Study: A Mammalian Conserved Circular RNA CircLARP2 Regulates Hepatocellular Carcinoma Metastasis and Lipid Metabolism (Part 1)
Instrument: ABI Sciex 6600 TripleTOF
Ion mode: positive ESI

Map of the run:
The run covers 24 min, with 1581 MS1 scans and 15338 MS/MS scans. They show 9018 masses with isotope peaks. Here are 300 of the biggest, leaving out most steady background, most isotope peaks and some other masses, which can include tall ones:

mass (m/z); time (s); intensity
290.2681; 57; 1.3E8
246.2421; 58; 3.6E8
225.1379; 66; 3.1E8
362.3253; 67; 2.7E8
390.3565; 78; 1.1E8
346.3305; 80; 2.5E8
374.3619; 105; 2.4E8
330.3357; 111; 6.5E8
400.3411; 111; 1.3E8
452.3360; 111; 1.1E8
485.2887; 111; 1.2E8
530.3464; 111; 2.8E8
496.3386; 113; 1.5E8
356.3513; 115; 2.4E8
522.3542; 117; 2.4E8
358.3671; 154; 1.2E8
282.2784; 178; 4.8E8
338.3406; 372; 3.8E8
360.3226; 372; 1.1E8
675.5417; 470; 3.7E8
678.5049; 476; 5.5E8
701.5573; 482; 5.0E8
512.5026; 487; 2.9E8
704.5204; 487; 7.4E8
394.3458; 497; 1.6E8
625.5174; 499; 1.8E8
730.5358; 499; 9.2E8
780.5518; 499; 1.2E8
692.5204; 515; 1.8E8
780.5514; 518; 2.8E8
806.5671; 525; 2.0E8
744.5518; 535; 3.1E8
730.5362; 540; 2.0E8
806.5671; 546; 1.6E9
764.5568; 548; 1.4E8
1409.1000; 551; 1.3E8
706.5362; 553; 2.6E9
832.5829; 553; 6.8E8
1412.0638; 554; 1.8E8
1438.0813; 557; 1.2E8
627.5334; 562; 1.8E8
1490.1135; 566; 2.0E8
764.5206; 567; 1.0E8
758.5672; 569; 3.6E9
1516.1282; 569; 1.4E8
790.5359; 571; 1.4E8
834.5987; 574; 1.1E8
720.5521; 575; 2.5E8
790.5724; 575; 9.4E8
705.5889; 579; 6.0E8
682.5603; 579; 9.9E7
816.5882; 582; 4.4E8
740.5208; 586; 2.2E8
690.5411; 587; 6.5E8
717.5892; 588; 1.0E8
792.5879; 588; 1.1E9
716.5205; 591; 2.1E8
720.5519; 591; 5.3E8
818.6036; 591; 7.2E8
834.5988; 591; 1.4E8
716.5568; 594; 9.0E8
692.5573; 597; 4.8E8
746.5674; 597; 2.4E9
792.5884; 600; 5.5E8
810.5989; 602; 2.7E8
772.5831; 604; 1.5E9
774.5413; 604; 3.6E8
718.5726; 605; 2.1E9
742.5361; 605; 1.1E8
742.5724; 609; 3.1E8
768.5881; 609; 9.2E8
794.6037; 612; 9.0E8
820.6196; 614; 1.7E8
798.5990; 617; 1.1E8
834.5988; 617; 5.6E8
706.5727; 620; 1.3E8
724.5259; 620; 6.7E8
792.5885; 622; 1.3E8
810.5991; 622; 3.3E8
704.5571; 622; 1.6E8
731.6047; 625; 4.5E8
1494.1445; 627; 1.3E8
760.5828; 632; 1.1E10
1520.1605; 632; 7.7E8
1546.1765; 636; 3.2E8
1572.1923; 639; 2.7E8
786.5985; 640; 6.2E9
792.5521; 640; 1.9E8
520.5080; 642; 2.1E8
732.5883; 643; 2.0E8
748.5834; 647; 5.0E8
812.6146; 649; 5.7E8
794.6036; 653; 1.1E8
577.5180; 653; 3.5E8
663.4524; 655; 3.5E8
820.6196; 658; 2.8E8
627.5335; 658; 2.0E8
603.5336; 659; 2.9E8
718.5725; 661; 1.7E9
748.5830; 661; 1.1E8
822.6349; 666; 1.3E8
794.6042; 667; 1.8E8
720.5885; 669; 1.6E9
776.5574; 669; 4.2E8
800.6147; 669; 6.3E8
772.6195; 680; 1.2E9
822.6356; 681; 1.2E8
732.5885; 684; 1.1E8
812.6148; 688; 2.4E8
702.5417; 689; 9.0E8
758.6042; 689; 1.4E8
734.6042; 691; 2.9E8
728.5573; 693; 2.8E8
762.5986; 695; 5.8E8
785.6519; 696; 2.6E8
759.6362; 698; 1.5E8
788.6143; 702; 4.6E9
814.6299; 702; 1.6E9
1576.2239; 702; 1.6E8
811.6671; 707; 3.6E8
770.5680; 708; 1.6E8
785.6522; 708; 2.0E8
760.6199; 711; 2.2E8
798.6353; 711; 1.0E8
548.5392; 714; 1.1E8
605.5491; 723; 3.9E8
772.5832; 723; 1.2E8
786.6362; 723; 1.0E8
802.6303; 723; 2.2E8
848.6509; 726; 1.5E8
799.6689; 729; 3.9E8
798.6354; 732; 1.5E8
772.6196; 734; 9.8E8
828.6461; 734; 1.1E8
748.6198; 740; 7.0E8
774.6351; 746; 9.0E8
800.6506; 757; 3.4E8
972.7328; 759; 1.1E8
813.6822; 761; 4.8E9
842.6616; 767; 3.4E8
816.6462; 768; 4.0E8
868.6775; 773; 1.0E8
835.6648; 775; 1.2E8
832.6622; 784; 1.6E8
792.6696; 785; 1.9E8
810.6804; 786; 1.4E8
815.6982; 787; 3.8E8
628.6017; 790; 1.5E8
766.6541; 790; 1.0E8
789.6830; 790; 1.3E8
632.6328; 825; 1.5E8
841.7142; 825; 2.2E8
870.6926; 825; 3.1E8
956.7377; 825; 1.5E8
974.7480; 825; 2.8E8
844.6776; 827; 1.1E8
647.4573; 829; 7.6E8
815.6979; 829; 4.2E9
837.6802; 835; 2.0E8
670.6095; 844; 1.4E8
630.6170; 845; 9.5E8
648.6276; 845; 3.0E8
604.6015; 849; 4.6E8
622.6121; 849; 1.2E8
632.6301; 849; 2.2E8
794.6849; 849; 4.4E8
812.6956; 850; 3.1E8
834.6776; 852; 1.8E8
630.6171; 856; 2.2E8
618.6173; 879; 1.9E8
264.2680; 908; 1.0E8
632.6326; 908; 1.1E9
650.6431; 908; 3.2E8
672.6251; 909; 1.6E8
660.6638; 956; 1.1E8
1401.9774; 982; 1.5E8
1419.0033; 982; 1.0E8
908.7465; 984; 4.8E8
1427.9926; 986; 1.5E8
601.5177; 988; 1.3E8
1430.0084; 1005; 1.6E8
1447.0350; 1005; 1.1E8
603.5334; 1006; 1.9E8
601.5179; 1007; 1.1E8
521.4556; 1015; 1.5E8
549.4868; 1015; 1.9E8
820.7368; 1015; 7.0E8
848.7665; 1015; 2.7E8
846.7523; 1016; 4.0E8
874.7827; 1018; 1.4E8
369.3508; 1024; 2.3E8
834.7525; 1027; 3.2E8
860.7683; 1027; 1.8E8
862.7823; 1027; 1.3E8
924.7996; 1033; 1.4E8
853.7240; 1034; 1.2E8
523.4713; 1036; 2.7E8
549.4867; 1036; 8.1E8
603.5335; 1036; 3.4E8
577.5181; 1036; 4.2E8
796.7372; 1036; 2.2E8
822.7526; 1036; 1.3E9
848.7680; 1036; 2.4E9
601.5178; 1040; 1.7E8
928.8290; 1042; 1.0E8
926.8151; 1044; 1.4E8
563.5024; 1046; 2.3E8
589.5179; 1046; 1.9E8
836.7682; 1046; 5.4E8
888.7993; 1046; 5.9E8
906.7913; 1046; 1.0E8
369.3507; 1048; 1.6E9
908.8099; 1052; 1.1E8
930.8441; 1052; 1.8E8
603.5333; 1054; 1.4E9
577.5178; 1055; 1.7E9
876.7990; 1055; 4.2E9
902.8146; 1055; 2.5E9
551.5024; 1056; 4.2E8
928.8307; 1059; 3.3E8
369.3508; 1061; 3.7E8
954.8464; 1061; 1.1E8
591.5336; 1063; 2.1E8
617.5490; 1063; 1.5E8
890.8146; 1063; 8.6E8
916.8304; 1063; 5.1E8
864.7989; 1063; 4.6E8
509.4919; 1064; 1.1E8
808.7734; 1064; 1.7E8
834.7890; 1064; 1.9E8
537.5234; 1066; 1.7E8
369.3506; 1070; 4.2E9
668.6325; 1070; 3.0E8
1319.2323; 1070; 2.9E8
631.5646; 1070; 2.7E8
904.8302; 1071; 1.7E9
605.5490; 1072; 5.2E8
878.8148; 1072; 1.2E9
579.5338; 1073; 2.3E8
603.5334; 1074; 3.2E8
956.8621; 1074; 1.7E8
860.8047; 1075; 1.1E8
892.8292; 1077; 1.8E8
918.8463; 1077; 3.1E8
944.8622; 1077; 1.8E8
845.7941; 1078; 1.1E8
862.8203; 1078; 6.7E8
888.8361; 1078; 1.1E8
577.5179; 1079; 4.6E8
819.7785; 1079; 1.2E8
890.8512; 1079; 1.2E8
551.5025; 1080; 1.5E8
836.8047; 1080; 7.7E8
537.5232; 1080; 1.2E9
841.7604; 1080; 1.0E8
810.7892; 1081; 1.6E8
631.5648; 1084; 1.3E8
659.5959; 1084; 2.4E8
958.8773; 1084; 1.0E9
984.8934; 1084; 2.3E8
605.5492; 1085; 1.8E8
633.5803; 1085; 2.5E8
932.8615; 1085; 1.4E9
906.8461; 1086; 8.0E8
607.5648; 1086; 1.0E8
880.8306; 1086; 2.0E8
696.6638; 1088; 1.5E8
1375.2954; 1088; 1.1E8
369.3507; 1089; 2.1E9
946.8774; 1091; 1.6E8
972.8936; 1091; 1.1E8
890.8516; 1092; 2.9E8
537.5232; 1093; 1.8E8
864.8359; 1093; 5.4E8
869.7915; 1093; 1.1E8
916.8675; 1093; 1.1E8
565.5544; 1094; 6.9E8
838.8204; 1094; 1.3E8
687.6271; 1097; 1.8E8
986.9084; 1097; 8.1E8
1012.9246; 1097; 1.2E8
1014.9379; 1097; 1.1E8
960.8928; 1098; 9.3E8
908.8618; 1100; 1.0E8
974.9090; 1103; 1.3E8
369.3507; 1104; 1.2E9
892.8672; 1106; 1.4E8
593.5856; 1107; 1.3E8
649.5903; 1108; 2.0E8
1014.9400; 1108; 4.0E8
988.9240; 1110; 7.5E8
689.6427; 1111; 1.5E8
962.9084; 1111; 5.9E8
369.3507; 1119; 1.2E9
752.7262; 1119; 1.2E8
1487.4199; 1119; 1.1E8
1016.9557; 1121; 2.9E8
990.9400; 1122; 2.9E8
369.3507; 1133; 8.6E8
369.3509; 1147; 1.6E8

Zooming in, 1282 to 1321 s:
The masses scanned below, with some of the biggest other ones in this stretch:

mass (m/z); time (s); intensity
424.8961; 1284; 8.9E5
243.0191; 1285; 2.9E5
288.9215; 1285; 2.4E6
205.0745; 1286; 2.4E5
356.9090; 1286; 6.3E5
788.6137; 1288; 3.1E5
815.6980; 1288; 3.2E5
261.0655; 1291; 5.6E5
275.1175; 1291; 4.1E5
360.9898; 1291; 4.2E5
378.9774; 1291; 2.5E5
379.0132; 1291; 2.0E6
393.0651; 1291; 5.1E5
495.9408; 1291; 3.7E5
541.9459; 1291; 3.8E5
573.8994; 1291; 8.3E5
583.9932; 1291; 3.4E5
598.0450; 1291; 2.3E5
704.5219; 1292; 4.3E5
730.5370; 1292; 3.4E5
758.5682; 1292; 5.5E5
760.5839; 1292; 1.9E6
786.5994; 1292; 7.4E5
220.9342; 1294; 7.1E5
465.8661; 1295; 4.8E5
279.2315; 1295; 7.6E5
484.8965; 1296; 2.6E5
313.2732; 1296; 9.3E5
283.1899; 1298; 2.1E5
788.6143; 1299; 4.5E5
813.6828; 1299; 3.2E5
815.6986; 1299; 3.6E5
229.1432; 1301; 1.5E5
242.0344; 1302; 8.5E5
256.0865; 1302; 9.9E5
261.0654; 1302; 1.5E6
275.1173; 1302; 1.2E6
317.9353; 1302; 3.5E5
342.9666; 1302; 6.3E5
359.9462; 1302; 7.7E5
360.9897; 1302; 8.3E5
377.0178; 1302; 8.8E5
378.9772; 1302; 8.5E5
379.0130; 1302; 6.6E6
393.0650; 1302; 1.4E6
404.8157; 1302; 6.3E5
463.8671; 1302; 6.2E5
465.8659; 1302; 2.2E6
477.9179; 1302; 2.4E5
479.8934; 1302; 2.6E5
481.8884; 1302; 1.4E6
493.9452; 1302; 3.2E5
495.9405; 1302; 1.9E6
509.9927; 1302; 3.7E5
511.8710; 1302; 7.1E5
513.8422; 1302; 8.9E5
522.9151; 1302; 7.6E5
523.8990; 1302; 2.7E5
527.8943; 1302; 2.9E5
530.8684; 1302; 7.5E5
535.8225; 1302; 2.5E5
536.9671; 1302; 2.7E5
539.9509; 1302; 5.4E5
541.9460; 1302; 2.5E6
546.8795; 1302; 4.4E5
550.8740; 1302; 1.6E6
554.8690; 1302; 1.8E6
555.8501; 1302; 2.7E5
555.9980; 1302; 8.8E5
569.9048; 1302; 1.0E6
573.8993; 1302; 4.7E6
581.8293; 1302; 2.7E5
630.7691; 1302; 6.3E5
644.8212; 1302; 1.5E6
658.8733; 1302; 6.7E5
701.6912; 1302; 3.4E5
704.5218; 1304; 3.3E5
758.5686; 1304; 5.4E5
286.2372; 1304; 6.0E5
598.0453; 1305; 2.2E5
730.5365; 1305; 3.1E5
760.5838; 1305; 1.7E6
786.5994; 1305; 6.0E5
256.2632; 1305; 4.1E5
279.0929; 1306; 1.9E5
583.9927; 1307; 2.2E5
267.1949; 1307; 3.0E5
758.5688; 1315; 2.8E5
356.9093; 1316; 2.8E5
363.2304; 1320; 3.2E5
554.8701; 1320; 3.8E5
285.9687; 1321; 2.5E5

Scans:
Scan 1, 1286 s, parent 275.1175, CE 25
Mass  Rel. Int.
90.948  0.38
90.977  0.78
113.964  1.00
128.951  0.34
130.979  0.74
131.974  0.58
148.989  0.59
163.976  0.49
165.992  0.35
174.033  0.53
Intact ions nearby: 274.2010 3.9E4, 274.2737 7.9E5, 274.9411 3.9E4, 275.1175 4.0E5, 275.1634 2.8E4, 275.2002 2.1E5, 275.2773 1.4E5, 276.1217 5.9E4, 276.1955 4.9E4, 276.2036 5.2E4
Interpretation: Likely iron adduct ion: FeC11H25NO3+. Estimated probability 0.83. The spectrum may be mixed.

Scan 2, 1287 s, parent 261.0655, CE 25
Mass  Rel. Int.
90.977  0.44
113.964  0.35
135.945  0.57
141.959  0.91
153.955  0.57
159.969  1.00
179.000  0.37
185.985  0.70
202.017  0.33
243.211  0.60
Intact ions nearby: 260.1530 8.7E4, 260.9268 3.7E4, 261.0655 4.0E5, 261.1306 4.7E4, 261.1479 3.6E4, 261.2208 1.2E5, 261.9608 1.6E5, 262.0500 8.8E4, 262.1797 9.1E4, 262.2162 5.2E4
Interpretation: Likely iron adduct ion: FeC9H19NO4+. Estimated probability 0.81.

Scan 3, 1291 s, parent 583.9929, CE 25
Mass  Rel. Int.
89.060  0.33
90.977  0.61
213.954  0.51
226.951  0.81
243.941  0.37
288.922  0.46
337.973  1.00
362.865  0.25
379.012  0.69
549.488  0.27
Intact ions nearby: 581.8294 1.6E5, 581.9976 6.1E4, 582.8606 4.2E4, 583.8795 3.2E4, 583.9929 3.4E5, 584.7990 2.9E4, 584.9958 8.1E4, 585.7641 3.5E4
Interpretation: Reads as inorganic or metal-containing ion. Estimated probability 0.65.

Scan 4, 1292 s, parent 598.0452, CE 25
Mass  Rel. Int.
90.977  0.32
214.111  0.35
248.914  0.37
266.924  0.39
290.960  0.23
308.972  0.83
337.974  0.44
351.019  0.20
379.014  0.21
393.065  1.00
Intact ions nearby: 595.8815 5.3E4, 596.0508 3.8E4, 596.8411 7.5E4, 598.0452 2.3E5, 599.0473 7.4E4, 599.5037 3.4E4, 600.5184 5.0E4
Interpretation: Reads as inorganic or metal-containing ion. Estimated probability 0.65.

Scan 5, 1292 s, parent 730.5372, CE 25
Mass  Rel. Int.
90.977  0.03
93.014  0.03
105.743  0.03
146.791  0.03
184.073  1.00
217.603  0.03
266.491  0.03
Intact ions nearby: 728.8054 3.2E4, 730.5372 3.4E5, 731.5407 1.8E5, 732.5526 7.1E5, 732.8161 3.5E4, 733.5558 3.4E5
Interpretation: Likely formula C40H76NO8P ([M+H]+, ion C40H77NO8P+). Estimated probability 0.91. Class: Glycerophospholipids.

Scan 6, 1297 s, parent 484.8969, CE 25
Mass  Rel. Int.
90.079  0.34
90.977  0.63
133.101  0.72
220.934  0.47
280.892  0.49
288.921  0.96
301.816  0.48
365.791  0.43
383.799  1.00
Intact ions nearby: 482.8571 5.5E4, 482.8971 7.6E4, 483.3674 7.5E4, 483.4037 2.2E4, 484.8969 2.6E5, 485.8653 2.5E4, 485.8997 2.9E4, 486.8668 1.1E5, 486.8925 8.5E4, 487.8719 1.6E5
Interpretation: Reads as inorganic or metal-containing ion. Estimated probability 0.65.

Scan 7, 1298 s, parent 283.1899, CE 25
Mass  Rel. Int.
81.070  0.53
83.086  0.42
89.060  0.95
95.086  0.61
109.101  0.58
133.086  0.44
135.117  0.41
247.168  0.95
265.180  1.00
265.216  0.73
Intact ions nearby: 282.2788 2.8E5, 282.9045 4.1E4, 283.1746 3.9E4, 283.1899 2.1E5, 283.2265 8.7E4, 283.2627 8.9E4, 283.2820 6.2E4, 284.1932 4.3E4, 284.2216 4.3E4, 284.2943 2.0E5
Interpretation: Losses from the precursor: H2O to 265.180. Likely formula C16H26O4 ([M+H]+, ion C16H27O4+). Estimated probability 0.76. The spectrum may be mixed.

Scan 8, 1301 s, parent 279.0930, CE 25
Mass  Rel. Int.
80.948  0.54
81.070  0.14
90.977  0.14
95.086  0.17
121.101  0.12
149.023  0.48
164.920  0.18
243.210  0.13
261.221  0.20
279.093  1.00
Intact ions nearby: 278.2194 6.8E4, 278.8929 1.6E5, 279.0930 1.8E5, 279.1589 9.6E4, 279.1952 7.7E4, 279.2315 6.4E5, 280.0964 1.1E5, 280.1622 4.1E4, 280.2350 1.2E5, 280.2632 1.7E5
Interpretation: No confident formula. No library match. The spectrum may be mixed.

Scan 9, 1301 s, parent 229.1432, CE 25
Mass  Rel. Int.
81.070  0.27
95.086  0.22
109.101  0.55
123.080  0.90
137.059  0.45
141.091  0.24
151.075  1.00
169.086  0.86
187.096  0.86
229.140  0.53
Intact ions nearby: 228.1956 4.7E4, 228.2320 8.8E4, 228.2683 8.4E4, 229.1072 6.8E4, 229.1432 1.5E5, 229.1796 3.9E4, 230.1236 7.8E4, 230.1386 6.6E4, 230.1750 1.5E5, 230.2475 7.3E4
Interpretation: Losses from the precursor: C3H6 to 187.096. Formula candidates: C12H21O4+ 0.76. Top candidate: [M+H]+ of C12H20O4. Assuming C12H21O4+: fragments: 169.086 C9H13O3+, 151.075 C9H11O2+, 123.080 C8H11O+. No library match. The spectrum may be mixed.

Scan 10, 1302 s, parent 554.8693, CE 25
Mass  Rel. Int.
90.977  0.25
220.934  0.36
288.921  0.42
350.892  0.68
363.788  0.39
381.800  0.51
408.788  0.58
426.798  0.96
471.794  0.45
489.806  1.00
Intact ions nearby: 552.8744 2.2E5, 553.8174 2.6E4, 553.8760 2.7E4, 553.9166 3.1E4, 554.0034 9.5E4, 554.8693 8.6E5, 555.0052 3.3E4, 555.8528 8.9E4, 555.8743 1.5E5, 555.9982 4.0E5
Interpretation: Reads as inorganic or metal-containing ion. Estimated probability 0.80.

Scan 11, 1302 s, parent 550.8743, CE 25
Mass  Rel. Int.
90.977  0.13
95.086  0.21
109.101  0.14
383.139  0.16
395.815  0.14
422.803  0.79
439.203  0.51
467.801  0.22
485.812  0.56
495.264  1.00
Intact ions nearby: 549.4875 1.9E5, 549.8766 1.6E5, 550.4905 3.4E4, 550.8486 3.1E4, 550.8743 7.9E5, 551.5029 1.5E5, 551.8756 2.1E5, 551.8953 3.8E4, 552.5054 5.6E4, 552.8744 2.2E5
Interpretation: Fragments with one fitting formula: 109.101 C8H13+, 95.086 C7H11+. No confident formula. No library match.

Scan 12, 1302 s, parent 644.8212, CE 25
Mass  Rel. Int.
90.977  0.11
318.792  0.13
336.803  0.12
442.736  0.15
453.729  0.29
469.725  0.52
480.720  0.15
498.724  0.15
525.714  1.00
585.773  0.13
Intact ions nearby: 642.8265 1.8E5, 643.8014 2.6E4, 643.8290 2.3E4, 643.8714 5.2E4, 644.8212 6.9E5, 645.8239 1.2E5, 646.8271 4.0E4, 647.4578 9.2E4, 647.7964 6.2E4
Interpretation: Reads as inorganic or metal-containing ion. Estimated probability 0.80.

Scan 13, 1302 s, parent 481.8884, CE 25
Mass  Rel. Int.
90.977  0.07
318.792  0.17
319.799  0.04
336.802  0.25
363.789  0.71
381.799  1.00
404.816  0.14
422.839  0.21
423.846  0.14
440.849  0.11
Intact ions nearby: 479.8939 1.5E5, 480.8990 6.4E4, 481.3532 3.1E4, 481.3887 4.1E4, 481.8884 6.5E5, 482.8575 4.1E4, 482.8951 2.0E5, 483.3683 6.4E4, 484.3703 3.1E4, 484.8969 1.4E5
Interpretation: Reads as inorganic or metal-containing ion. Estimated probability 0.80.

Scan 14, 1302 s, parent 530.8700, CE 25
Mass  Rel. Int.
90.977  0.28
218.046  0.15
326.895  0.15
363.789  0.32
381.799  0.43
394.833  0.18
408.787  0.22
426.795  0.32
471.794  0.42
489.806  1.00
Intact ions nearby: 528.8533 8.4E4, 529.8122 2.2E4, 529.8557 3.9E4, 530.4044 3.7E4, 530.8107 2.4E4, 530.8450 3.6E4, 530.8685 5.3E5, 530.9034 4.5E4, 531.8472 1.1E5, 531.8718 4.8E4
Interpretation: Reads as inorganic or metal-containing ion. Estimated probability 0.80.

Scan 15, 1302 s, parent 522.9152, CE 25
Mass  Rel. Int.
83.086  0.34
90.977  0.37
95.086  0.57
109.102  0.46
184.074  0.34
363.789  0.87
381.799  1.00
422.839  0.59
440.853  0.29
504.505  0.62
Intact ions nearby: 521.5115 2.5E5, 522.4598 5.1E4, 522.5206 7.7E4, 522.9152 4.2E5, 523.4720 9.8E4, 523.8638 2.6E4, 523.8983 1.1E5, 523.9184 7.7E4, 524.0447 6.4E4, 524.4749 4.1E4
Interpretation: Fragments with one fitting formula: 109.102 C8H13+, 95.086 C7H11+, 83.086 C6H11+. No confident formula. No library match.

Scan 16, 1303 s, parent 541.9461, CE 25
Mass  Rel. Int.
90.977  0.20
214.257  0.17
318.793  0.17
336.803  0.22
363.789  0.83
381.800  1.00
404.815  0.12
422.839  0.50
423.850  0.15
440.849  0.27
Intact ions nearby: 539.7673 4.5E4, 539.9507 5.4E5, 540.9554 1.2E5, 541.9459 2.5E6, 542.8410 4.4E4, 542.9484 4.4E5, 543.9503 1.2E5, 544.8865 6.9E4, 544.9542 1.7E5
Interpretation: Reads as inorganic or metal-containing ion. Estimated probability 0.80.

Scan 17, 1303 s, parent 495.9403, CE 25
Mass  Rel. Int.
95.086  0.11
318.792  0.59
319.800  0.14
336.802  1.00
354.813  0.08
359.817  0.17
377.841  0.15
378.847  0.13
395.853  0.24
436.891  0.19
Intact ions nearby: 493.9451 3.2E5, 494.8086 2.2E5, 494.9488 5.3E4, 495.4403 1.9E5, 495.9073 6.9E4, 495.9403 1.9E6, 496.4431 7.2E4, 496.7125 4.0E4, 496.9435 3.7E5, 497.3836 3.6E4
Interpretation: Reads as inorganic or metal-containing ion. Estimated probability 0.80.

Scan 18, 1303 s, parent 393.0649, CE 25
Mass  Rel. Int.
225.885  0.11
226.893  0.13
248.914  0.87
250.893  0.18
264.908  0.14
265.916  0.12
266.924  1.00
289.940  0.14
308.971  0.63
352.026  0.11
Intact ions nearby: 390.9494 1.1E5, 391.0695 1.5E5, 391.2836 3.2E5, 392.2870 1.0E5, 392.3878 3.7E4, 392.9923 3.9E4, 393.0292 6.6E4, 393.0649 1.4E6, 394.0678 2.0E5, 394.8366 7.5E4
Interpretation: Reads as inorganic or metal-containing ion. Estimated probability 0.80.

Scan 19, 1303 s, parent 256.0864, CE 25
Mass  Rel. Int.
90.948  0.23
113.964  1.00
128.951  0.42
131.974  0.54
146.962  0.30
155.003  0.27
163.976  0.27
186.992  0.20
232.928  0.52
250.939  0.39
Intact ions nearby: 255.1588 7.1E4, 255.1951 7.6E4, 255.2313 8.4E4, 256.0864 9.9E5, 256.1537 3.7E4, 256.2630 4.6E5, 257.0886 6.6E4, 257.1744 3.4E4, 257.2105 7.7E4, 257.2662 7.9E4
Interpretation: Likely iron adduct ion: FeC10H20N2O2+. Estimated probability 0.81.

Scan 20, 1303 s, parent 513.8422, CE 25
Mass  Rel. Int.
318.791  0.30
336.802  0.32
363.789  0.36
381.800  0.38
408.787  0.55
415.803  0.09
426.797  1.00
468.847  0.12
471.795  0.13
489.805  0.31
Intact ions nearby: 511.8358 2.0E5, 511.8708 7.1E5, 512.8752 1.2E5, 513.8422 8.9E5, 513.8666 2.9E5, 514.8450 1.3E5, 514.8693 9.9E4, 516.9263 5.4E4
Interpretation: Reads as inorganic or metal-containing ion. Estimated probability 0.80.

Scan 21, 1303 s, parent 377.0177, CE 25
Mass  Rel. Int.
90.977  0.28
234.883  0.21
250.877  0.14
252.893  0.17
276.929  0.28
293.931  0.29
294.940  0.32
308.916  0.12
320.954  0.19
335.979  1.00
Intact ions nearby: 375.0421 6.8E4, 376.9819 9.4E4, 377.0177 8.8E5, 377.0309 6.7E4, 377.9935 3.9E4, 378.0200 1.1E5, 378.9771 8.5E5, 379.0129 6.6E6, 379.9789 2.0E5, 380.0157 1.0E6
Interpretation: Reads as inorganic or metal-containing ion. Estimated probability 0.80.

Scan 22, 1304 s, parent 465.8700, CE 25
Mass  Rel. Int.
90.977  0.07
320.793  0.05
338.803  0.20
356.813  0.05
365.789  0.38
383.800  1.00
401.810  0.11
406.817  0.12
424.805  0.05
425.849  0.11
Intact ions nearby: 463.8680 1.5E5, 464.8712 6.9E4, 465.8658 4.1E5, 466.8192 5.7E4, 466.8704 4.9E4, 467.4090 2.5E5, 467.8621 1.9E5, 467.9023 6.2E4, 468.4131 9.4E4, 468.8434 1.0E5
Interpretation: Reads as inorganic or metal-containing ion. Estimated probability 0.80.

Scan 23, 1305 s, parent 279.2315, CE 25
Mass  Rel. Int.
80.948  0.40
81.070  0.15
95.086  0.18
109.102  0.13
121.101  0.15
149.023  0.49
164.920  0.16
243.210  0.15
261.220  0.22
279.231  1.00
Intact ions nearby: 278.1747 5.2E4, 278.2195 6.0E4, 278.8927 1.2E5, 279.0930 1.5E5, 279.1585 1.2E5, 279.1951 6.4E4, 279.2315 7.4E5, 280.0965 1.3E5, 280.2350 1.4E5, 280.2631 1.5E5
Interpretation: Losses from the precursor: 2 H2O to 243.210. Ion formula C18H31O2+; adduct and structure open.

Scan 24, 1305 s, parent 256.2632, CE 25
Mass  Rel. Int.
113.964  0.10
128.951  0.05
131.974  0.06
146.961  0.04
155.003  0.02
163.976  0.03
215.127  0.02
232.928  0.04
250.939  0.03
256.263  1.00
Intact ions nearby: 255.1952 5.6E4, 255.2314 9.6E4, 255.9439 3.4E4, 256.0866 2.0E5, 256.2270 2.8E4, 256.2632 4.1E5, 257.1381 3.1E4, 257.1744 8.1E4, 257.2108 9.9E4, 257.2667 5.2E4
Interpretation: Best ion formula, uncertain: C16H34NO+. Another ion of the same compound would help confirm this.

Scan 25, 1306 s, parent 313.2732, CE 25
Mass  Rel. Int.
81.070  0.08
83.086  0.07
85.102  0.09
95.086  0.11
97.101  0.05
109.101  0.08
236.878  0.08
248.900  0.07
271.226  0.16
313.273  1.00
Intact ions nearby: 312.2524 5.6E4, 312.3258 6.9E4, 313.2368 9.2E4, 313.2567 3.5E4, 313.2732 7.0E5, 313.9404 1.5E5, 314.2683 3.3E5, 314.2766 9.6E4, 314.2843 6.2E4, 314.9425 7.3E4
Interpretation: Assigned product ions: 109.101 C8H13+, 95.086 C7H11+, 85.102 C6H13+. Ion formula C19H37O3+; adduct and structure open. Estimated probability 1.00.

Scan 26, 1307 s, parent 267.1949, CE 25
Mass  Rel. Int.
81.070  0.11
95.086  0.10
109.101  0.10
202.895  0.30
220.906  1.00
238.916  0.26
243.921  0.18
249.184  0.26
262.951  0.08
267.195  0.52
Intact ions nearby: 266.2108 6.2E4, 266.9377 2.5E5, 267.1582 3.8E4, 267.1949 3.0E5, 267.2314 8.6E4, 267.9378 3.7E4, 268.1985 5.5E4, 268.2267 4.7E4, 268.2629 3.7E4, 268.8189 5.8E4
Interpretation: Best ion formula, uncertain: C16H27O3+. This scan alone may not settle the call. Much of the strong signal is not assigned to this ion. The spectrum may be mixed.

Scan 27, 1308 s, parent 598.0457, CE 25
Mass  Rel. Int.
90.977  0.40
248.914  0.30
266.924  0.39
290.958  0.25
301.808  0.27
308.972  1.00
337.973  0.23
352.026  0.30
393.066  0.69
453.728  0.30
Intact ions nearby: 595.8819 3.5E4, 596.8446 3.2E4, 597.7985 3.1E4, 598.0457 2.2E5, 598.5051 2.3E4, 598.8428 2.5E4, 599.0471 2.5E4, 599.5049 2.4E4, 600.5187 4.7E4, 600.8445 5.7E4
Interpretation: Reads as inorganic or metal-containing ion. Estimated probability 0.65.

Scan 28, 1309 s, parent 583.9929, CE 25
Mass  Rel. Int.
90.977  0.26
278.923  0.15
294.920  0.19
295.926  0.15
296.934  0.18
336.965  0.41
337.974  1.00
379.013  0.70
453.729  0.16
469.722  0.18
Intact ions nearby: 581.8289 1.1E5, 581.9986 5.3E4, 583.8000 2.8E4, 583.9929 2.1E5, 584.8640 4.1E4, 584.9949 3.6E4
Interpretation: Reads as inorganic or metal-containing ion. Estimated probability 0.65.

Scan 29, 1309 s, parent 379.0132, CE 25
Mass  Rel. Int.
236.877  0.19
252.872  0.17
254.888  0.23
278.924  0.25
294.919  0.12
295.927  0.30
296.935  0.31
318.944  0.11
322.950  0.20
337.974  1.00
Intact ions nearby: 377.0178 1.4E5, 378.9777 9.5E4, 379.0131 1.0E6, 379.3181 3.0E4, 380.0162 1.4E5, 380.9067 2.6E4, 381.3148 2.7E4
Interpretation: Reads as inorganic or metal-containing ion. Estimated probability 0.80.

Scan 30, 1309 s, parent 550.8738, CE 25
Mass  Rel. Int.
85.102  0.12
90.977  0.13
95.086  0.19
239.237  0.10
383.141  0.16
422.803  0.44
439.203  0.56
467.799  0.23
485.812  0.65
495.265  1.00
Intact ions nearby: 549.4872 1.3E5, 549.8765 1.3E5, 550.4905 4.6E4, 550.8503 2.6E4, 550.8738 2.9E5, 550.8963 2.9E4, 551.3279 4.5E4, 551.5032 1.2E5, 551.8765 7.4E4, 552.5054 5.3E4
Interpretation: Fragments with one fitting formula: 95.086 C7H11+, 85.102 C6H13+. No confident formula. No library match.

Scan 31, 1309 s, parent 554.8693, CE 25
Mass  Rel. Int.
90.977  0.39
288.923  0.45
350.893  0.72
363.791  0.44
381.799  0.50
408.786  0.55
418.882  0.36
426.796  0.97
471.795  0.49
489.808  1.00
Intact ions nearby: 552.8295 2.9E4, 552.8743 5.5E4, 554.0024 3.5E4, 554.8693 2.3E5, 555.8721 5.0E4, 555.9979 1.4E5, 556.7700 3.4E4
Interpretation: Reads as inorganic or metal-containing ion. Estimated probability 0.80.

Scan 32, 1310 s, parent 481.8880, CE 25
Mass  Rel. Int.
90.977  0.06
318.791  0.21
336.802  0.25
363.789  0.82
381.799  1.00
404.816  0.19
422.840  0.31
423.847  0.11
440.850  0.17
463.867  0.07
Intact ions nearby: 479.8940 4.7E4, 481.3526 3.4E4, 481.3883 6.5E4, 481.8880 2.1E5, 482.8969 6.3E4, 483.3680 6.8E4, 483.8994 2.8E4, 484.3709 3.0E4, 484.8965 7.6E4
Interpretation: Reads as inorganic or metal-containing ion. Estimated probability 0.80.

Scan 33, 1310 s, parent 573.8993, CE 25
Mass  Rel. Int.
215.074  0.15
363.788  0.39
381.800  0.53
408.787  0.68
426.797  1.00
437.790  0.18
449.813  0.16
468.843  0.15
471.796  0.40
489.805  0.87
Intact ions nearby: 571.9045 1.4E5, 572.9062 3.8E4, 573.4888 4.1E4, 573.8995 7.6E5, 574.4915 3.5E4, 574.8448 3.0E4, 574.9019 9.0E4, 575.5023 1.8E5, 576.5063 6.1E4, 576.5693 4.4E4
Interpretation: Reads as inorganic or metal-containing ion. Estimated probability 0.80.

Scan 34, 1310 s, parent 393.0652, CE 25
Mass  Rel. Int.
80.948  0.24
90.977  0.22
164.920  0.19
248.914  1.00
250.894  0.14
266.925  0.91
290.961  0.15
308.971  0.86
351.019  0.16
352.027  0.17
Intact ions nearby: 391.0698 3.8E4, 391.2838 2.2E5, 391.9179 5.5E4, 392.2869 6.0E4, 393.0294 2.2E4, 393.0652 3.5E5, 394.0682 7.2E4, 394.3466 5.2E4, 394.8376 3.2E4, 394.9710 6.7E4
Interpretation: Reads as inorganic or metal-containing ion. Estimated probability 0.80.

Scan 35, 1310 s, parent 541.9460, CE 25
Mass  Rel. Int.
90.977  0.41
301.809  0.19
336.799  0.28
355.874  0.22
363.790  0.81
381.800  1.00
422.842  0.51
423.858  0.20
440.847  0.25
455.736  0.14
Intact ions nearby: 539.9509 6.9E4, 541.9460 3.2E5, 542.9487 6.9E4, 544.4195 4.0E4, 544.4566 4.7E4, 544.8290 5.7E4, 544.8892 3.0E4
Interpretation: Reads as inorganic or metal-containing ion. Estimated probability 0.80.

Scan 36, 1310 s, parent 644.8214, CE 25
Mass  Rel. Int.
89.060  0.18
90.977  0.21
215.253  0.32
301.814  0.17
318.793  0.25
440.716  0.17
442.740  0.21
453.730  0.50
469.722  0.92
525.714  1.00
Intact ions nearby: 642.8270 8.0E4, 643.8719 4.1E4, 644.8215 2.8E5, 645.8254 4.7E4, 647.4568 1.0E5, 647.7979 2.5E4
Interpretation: Reads as inorganic or metal-containing ion. Estimated probability 0.80.

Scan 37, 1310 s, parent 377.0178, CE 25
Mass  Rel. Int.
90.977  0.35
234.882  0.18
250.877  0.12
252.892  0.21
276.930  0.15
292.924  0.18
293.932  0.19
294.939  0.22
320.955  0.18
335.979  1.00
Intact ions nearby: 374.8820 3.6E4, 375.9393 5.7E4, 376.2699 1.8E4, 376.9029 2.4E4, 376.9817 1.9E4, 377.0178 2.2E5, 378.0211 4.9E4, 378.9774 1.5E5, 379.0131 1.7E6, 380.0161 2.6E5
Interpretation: Reads as inorganic or metal-containing ion. Estimated probability 0.80.

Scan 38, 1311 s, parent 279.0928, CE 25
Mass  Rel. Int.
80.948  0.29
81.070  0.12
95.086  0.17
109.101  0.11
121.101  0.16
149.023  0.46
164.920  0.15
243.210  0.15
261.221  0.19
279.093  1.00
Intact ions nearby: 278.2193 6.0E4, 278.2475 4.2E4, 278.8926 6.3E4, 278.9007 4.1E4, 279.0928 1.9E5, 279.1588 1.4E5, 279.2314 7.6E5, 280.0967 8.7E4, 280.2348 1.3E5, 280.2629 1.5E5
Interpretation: Best ion formula, uncertain: C18H16OP+. This spectrum alone may not be enough to confirm it. The spectrum may be mixed.

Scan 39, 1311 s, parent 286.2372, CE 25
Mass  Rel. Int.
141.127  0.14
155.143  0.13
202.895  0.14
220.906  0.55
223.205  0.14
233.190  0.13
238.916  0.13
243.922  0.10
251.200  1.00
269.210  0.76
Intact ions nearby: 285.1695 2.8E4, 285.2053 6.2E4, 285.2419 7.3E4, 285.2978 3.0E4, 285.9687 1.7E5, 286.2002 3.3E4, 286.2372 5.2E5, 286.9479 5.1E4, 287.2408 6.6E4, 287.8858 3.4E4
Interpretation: Losses from the precursor: NH3 to 269.210, H2O + NH3 to 251.200. Likely formula C16H28O3 ([M+NH4]+, ion C16H32NO3+). Estimated probability 0.82.

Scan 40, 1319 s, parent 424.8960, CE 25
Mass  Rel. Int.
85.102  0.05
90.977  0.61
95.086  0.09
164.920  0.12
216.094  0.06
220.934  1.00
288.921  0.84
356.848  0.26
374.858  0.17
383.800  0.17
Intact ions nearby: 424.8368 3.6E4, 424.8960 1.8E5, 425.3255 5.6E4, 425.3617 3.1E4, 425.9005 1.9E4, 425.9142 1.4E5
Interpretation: Fragments with one fitting formula: 95.086 C7H11+. No confident formula. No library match.

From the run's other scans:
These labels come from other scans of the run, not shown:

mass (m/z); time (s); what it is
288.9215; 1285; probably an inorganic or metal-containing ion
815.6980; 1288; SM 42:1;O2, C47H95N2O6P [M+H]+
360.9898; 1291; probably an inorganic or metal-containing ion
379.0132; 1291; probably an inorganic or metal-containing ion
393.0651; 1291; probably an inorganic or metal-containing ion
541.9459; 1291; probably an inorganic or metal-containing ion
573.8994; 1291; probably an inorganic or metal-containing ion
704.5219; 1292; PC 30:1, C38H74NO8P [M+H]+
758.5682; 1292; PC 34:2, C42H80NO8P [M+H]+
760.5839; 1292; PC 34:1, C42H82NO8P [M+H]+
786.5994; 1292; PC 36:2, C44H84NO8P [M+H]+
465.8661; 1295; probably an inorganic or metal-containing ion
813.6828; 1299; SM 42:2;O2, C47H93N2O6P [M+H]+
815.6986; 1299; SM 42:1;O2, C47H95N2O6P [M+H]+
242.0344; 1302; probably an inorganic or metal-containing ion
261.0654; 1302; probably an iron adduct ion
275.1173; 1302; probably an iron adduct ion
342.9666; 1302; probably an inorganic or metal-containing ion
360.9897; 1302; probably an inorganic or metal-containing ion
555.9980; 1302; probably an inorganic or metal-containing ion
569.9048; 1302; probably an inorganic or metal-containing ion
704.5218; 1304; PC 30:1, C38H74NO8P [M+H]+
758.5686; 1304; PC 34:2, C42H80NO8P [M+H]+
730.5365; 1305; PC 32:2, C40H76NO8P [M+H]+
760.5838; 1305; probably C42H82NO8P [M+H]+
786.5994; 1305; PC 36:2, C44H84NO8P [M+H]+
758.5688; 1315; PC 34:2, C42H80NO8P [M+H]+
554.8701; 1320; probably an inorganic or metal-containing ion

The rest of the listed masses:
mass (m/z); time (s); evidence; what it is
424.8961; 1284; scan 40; unknown
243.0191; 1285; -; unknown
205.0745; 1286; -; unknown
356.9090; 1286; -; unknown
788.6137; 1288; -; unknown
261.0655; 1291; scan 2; probably an iron adduct ion
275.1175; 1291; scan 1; probably an iron adduct ion
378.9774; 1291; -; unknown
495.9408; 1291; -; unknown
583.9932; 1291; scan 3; probably an inorganic or metal-containing ion
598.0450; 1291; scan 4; probably an inorganic or metal-containing ion
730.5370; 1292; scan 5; probably C40H76NO8P [M+H]+
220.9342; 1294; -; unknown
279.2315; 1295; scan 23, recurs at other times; probably C18H31O2+ (perhaps background, or a peak's tail)
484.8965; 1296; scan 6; probably an inorganic or metal-containing ion
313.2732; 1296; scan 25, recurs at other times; C19H37O3+ (perhaps background, or a peak's tail)
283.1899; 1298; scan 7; probably C16H26O4 [M+H]+ (the spectrum may be mixed)
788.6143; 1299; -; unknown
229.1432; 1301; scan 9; unknown
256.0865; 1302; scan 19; probably an iron adduct ion
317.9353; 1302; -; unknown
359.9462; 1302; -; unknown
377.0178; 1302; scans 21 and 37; probably an inorganic or metal-containing ion
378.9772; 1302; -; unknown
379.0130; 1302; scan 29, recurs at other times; probably an inorganic or metal-containing ion (perhaps background, or a peak's tail)
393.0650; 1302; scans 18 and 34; probably an inorganic or metal-containing ion
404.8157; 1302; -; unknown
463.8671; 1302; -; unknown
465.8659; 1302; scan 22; probably an inorganic or metal-containing ion
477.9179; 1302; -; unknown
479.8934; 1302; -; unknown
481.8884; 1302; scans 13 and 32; probably an inorganic or metal-containing ion
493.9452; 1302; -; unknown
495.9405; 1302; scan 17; probably an inorganic or metal-containing ion
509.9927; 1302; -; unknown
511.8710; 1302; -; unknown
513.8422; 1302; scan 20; probably an inorganic or metal-containing ion
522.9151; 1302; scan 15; unknown
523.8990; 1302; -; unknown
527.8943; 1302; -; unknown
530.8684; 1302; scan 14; probably an inorganic or metal-containing ion
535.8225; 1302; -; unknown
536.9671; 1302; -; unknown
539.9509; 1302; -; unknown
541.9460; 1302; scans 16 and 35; probably an inorganic or metal-containing ion
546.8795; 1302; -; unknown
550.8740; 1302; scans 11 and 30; unknown
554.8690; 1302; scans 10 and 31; probably an inorganic or metal-containing ion
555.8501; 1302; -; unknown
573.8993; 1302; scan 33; probably an inorganic or metal-containing ion
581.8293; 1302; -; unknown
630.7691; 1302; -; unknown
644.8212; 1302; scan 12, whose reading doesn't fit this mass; unknown
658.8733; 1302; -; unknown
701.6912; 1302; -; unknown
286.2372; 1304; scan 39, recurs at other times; probably C16H28O3 [M+NH4]+ (perhaps background, or a peak's tail)
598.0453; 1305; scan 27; probably an inorganic or metal-containing ion
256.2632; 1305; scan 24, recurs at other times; tentatively C16H34NO+ (perhaps background, or a peak's tail)
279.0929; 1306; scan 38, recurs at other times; tentatively C18H16OP+ (the spectrum may be mixed) (perhaps background, or a peak's tail)
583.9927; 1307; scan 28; probably an inorganic or metal-containing ion
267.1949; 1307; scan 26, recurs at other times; tentatively C16H27O3+ (the spectrum may be mixed) (perhaps background, or a peak's tail)
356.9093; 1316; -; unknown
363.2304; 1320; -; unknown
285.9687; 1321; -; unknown